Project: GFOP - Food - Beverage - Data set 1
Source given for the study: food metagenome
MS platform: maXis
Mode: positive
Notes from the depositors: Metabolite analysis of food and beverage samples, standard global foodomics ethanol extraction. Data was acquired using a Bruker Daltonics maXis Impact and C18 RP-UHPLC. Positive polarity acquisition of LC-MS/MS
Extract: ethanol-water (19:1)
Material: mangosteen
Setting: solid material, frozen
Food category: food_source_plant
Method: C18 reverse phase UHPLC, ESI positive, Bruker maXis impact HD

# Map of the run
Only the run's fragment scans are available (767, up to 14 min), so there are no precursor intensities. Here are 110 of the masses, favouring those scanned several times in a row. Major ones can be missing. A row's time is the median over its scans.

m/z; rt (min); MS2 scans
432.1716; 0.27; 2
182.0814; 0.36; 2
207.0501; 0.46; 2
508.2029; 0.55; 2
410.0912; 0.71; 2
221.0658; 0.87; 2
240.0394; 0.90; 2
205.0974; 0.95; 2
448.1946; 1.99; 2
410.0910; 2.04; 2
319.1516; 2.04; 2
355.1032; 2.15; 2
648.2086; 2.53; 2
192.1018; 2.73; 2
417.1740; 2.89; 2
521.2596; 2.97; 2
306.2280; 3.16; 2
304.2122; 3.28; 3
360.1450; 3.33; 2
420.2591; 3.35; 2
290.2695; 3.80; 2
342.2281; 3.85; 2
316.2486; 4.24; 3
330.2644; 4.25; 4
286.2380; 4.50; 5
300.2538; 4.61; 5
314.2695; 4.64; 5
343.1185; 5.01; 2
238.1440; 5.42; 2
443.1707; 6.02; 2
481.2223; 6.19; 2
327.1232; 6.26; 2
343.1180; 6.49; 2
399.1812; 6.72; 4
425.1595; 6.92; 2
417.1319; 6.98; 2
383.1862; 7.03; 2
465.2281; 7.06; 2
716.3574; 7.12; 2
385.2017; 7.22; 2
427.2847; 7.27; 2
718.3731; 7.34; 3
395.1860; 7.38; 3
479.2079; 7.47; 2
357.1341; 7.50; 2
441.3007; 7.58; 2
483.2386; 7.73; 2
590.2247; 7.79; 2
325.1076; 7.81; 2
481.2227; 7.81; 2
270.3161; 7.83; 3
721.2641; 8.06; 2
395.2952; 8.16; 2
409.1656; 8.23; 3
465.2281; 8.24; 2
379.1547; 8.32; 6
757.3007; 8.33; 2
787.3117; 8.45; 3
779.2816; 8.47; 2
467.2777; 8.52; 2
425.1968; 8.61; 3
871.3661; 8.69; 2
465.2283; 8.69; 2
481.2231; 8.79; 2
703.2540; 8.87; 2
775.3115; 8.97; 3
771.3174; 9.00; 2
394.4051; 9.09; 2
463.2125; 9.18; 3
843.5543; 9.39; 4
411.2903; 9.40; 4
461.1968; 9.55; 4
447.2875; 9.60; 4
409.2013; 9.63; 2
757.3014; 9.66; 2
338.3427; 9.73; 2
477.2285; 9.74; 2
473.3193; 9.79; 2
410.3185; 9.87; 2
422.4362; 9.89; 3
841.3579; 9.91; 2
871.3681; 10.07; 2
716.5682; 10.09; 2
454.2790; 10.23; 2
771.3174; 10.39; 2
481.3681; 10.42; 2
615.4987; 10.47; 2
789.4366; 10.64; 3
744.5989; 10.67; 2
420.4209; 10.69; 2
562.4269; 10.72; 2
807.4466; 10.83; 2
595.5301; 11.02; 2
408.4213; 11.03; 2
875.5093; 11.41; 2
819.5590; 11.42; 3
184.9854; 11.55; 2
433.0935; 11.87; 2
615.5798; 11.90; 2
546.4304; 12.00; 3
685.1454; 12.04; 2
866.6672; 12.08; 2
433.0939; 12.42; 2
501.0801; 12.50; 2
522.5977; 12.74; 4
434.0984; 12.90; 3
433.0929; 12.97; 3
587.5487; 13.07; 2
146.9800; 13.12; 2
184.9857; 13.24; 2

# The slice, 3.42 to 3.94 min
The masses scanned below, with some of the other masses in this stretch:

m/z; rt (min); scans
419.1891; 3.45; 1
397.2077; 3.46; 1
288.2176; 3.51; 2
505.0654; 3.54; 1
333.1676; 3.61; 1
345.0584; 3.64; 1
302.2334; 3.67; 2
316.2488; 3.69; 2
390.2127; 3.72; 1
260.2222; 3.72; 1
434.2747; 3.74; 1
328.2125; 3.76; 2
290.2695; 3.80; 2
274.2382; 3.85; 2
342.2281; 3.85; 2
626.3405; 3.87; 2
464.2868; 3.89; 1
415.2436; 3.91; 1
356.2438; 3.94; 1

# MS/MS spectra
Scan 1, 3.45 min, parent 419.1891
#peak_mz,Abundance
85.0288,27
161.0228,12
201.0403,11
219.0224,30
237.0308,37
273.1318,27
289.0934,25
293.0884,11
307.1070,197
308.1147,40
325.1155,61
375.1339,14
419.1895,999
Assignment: Ion formula C17H32NaO10+; adduct and structure open. Another ion of the same compound would help confirm this.

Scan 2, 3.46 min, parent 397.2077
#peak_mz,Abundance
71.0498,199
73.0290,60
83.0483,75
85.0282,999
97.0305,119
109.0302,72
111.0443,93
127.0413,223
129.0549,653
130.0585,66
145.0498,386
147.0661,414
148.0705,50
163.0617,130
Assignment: C17H33O10+; most likely C17H32O10 as [M+H]+. No structure assigned. Class: Fatty Acyls.
Fragment ions: 71.0498 = C4H7O+; 73.0290 = C3H5O2+; 83.0483 = C5H7O+; 85.0282 = C4H5O2+; 111.0443 = C6H7O2+; 129.0549 = C6H9O3+; 145.0498 = C6H9O4+; 147.0661 = C6H11O4+
Possible structures for C17H32O10 [M+H]+ (probability): 6% CCC(C)COC1OC(COC2OC(C)C(O)C(O)C2O)C(O)C(O)C1O; 4% CCCC(C)OC1OC(COC2OC(C)C(O)C(O)C2O)C(O)C(O)C1O; 90% other

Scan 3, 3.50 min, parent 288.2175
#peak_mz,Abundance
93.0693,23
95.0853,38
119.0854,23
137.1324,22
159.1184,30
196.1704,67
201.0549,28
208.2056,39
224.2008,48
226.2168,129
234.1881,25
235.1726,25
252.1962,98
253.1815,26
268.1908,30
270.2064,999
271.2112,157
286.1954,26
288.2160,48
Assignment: Ion formula C15H30NO4+; adduct and structure open.
Fragment ions: 196.1704 = C12H22NO+ (loss of C3H8O3); 224.2008 = C14H26NO+ (loss of CH2O2 + H2O); 226.2168 = C14H28NO+ (loss of CH2O3); 252.1962 = C15H26NO2+ (loss of 2 H2O); 270.2064 = C15H28NO3+ (loss of H2O); 288.2160 = C15H30NO4+ precursor

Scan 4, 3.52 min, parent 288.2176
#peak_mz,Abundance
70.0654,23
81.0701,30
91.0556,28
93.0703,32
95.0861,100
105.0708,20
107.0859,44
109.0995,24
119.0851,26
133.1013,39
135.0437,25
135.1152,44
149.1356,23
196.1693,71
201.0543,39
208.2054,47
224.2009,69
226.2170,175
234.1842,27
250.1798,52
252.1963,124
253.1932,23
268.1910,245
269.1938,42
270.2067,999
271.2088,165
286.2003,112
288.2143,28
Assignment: Ion formula C15H30NO4+; adduct and structure open.
Fragment ions: 95.0861 = C7H11+ (loss of C8H19NO4); 107.0859 = C8H11+; 196.1693 = C12H22NO+ (loss of C3H8O3); 208.2054 = C14H26N+ (loss of CH4O4); 224.2009 = C14H26NO+ (loss of CH2O2 + H2O); 226.2170 = C14H28NO+ (loss of CH2O3); 252.1963 = C15H26NO2+ (loss of 2 H2O); 270.2067 = C15H28NO3+ (loss of H2O); 288.2143 = C15H30NO4+ precursor

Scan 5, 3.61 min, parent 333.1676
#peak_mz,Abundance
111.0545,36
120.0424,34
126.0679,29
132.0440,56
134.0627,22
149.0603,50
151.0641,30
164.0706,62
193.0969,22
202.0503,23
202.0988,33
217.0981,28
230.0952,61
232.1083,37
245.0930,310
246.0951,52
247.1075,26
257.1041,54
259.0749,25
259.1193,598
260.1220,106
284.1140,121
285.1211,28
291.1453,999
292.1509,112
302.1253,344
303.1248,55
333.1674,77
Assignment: C15H21N6O3+; most likely C15H20N6O3 as [M+H]+. No structure assigned.
Fragment ions: 132.0440 = C8H6NO+; 149.0603 = C9H9O2+ (loss of C6H12N6O); 164.0706 = C9H10NO2+ (loss of C6H11N5O); 245.0930 = C13H13N2O3+ (loss of C2H8N4); 257.1041 = C13H13N4O2+ (loss of C2H8N2O); 259.1193 = C13H15N4O2+ (loss of C2H6N2O); 284.1140 = C14H14N5O2+; 291.1453 = C14H19N4O3+ (loss of CH2N2); 302.1253 = C14H16N5O3+ (loss of CH5N); 333.1674 = C15H21N6O3+ precursor

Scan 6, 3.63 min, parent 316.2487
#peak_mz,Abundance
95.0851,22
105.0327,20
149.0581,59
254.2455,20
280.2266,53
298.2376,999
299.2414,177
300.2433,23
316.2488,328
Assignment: Best ion formula, uncertain: C17H34NO4+. This spectrum alone may not be enough to confirm it.
Fragment ions: 280.2266 = C17H30NO2+ (loss of 2 H2O); 298.2376 = C17H32NO3+ (loss of H2O); 316.2488 = C17H34NO4+ precursor

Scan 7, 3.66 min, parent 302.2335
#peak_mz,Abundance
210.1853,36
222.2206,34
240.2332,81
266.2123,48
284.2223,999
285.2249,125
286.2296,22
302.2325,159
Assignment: C16H32NO4+; most likely C16H31NO4 as [M+H]+. No structure assigned.
Fragment ions: 240.2332 = C15H30NO+ (loss of CH2O3); 266.2123 = C16H28NO2+ (loss of 2 H2O); 284.2223 = C16H30NO3+ (loss of H2O); 302.2325 = C16H32NO4+ precursor

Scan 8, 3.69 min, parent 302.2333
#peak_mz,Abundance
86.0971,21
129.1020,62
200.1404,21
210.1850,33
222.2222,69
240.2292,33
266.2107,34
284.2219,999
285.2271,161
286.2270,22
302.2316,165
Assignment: C16H32NO4+; most likely C16H31NO4 as [M+H]+. No structure assigned.
Fragment ions: 222.2222 = C15H28N+ (loss of CH4O4); 284.2219 = C16H30NO3+ (loss of H2O); 302.2316 = C16H32NO4+ precursor

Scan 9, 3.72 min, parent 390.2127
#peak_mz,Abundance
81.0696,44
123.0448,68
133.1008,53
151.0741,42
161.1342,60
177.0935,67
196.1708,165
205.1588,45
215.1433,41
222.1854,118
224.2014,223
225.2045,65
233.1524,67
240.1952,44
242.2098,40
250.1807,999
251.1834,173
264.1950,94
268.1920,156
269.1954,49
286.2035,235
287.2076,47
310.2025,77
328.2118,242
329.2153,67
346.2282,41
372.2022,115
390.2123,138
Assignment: Precursor loses H2O to 372.2022. Low-mass fragments fit 133.1008 C10H13+.

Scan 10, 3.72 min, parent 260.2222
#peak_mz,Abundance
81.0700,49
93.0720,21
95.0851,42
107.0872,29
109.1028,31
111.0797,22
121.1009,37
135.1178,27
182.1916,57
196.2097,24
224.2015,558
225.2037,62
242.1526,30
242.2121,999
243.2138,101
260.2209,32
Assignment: C14H30NO3+; most likely C14H29NO3 as [M+H]+. No structure assigned. Class: Fatty Acyls.
Fragment ions: 81.0700 = C6H9+; 95.0851 = C7H11+; 224.2015 = C14H26NO+ (loss of 2 H2O); 242.2121 = C14H28NO2+ (loss of H2O); 260.2209 = C14H30NO3+ precursor

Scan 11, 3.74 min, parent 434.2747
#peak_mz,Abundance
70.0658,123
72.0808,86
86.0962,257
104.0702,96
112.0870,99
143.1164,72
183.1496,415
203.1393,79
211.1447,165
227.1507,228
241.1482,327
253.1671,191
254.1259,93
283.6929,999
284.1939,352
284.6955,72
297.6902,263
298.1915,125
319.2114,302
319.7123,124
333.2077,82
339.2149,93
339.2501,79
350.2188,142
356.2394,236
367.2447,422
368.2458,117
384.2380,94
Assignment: Low-mass fragments fit 112.0870 C5H10N3+, 104.0702 C4H10NO2+, 86.0962 C5H12N+, 72.0808 C4H10N+.

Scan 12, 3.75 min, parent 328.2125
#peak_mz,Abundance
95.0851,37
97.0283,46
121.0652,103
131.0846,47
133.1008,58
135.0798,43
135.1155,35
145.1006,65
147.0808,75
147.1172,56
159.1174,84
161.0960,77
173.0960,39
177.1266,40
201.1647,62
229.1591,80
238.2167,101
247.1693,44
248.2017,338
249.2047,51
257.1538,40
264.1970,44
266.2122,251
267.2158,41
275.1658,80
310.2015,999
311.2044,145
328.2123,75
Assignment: Ion formula C17H30NO5+; adduct and structure open.
Fragment ions: 97.0283 = C5H5O2+; 121.0652 = C8H9O+; 131.0846 = C10H11+; 133.1008 = C10H13+ (loss of C7H17NO5); 135.0798 = C9H11O+ (loss of C8H19NO4); 145.1006 = C11H13+; 147.0808 = C10H11O+; 147.1172 = C11H15+ (loss of C6H15NO5); 159.1174 = C12H15+; 161.0960 = C11H13O+; 177.1266 = C12H17O+ (loss of C5H13NO4); 201.1647 = C15H21+; 229.1591 = C16H21O+; 238.2167 = C15H28NO+ (loss of C2H2O4); 247.1693 = C16H23O2+; 248.2017 = C16H26NO+ (loss of CH4O4); 266.2122 = C16H28NO2+ (loss of CH2O3); 310.2015 = C17H28NO4+ (loss of H2O); 328.2123 = C17H30NO5+ precursor

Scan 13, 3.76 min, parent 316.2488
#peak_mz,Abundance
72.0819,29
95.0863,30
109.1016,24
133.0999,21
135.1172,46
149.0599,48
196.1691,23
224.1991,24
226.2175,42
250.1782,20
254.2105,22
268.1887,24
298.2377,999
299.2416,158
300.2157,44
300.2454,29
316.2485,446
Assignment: Ion formula C17H34NO4+; adduct and structure open.
Fragment ions: 135.1172 = C10H15+; 149.0599 = C9H9O2+; 226.2175 = C14H28NO+ (loss of C3H6O3); 298.2377 = C17H32NO3+ (loss of H2O); 300.2157 = C16H30NO4+ (loss of CH4); 316.2485 = C17H34NO4+ precursor

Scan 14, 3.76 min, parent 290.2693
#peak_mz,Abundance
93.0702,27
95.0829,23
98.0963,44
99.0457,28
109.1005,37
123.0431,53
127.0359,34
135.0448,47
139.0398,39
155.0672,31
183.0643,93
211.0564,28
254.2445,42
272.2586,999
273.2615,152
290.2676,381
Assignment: C16H36NO3+; most likely C16H35NO3 as [M+H]+. No structure assigned.
Fragment ions: 98.0963 = C6H12N+; 272.2586 = C16H34NO2+ (loss of H2O); 290.2676 = C16H36NO3+ precursor

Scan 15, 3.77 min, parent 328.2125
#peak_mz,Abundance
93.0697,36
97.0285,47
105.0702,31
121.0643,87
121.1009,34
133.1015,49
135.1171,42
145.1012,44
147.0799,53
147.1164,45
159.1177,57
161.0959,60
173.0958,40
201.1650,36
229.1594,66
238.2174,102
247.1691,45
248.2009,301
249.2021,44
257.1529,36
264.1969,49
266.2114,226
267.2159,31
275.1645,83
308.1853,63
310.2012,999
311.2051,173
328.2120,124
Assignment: Ion formula C17H30NO5+; adduct and structure open.
Fragment ions: 97.0285 = C5H5O2+; 121.0643 = C8H9O+; 133.1015 = C10H13+ (loss of C7H17NO5); 135.1171 = C10H15+ (loss of C7H15NO5); 145.1012 = C11H13+; 147.0799 = C10H11O+; 147.1164 = C11H15+ (loss of C6H15NO5); 159.1177 = C12H15+; 161.0959 = C11H13O+; 173.0958 = C12H13O+; 229.1594 = C16H21O+; 238.2174 = C15H28NO+ (loss of C2H2O4); 247.1691 = C16H23O2+; 248.2009 = C16H26NO+ (loss of CH4O4); 264.1969 = C16H26NO2+ (loss of CH2O2 + H2O); 266.2114 = C16H28NO2+ (loss of CH2O3); 275.1645 = C17H23O3+ (loss of 2 H2O + NH3); 310.2012 = C17H28NO4+ (loss of H2O); 328.2120 = C17H30NO5+ precursor

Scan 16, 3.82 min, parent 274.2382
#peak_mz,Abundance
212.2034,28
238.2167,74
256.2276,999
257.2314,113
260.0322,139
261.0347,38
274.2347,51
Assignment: Ion formula C15H32NO3+; adduct and structure open.
Fragment ions: 238.2167 = C15H28NO+ (loss of 2 H2O); 256.2276 = C15H30NO2+ (loss of H2O); 274.2347 = C15H32NO3+ precursor
Possible structures for C15H31NO3 [M+H]+ (probability): 8% CCCCCCCCCCCNC(C(=O)O)C(C)O; 3% 2-(dodecylamino)-3-hydroxypropanoic acid, CCCCCCCCCCCCNC(CO)C(=O)O; 89% other

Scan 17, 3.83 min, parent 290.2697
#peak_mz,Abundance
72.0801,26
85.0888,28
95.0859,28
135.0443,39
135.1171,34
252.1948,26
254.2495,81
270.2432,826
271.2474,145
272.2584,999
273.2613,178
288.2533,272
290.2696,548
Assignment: Best ion formula, uncertain: C16H36NO3+.

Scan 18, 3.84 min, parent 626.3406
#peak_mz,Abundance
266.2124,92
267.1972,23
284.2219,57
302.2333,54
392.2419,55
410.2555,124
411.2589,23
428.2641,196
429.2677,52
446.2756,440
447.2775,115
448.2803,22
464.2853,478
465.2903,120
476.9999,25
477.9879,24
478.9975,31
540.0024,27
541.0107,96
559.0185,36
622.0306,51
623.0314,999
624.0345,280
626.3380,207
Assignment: Precursor loses C6H10O5 to 464.2853, C6H12O6 to 446.2756.

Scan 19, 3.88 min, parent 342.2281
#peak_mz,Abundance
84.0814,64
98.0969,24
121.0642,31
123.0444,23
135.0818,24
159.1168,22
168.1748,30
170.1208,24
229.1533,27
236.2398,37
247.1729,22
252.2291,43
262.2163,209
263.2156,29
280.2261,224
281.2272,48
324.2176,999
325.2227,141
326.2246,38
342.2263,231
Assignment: Precursor loses H2O to 324.2176. Ranked ion formulas (unconfirmed): C18H32NO5+, score 0.95. Top candidate: [M+H]+ of C18H31NO5. If C18H32NO5+: peaks explained: 324.2176 C18H30NO4+, 280.2261 C17H30NO2+, 262.2163 C17H28NO+, 84.0814 C5H10N+.

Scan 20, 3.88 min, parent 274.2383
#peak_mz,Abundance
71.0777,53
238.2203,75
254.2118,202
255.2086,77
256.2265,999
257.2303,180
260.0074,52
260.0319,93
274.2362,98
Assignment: Ion formula C15H32NO3+; adduct and structure open.
Fragment ions: 256.2265 = C15H30NO2+ (loss of H2O); 274.2362 = C15H32NO3+ precursor
Possible structures for C15H31NO3 [M+H]+ (probability): 8% CCCCCCCCCCCNC(C(=O)O)C(C)O; 3% 2-(dodecylamino)-3-hydroxypropanoic acid, CCCCCCCCCCCCNC(CO)C(=O)O; 89% other

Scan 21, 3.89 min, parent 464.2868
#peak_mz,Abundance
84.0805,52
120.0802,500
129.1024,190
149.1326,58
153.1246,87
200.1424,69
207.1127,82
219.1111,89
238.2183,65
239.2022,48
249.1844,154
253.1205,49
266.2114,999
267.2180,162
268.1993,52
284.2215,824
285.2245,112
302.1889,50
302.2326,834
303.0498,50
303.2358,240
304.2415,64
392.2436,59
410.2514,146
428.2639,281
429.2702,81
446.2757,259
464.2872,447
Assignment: Best ion formula, uncertain: C22H42NO9+.
Fragment ions: 84.0805 = C5H10N+; 120.0802 = C8H10N+; 149.1326 = C11H17+; 200.1424 = C14H18N+; 249.1844 = C16H25O2+; 266.2114 = C16H28NO2+ (loss of C6H14O7); 284.2215 = C16H30NO3+ (loss of C6H12O6); 302.2326 = C16H32NO4+ (loss of C6H10O5); 392.2436 = C22H34NO5+; 428.2639 = C22H38NO7+ (loss of 2 H2O); 446.2757 = C22H40NO8+ (loss of H2O); 464.2872 = C22H42NO9+ precursor

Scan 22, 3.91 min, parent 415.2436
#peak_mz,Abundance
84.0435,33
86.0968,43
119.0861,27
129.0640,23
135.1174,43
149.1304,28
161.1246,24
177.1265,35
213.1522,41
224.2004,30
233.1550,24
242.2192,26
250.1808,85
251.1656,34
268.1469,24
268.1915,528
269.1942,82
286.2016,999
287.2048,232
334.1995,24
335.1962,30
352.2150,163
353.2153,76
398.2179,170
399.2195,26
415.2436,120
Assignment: Precursor loses C5H7NO3 to 286.2016.

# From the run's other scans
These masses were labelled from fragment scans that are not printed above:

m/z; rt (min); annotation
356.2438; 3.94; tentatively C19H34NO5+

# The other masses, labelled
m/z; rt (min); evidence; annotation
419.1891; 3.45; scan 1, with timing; probably [M+Na]+ of the molecule that gives 397.2077 (C17H32O10)
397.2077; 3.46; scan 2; probably C17H32O10 [M+H]+
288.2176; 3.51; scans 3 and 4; C15H30NO4+
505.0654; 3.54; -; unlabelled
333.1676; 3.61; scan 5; probably C15H20N6O3 [M+H]+
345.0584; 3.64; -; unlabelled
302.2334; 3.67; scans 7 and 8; probably C16H31NO4 [M+H]+
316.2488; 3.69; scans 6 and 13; tentatively C17H34NO4+
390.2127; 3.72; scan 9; unlabelled
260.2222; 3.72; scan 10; probably C14H29NO3 [M+H]+
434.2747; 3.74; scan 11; unlabelled
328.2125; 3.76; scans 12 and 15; C17H30NO5+
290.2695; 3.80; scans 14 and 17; probably C16H35NO3 [M+H]+
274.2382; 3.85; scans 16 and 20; C15H32NO3+
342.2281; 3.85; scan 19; unlabelled
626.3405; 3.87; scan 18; unlabelled
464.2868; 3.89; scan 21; tentatively C22H42NO9+
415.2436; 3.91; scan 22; unlabelled

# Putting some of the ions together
- At 3.46 min, 2 masses probably come from one molecule, C17H32O10: 397.2077 [M+H]+ and 419.1891 [M+Na]+.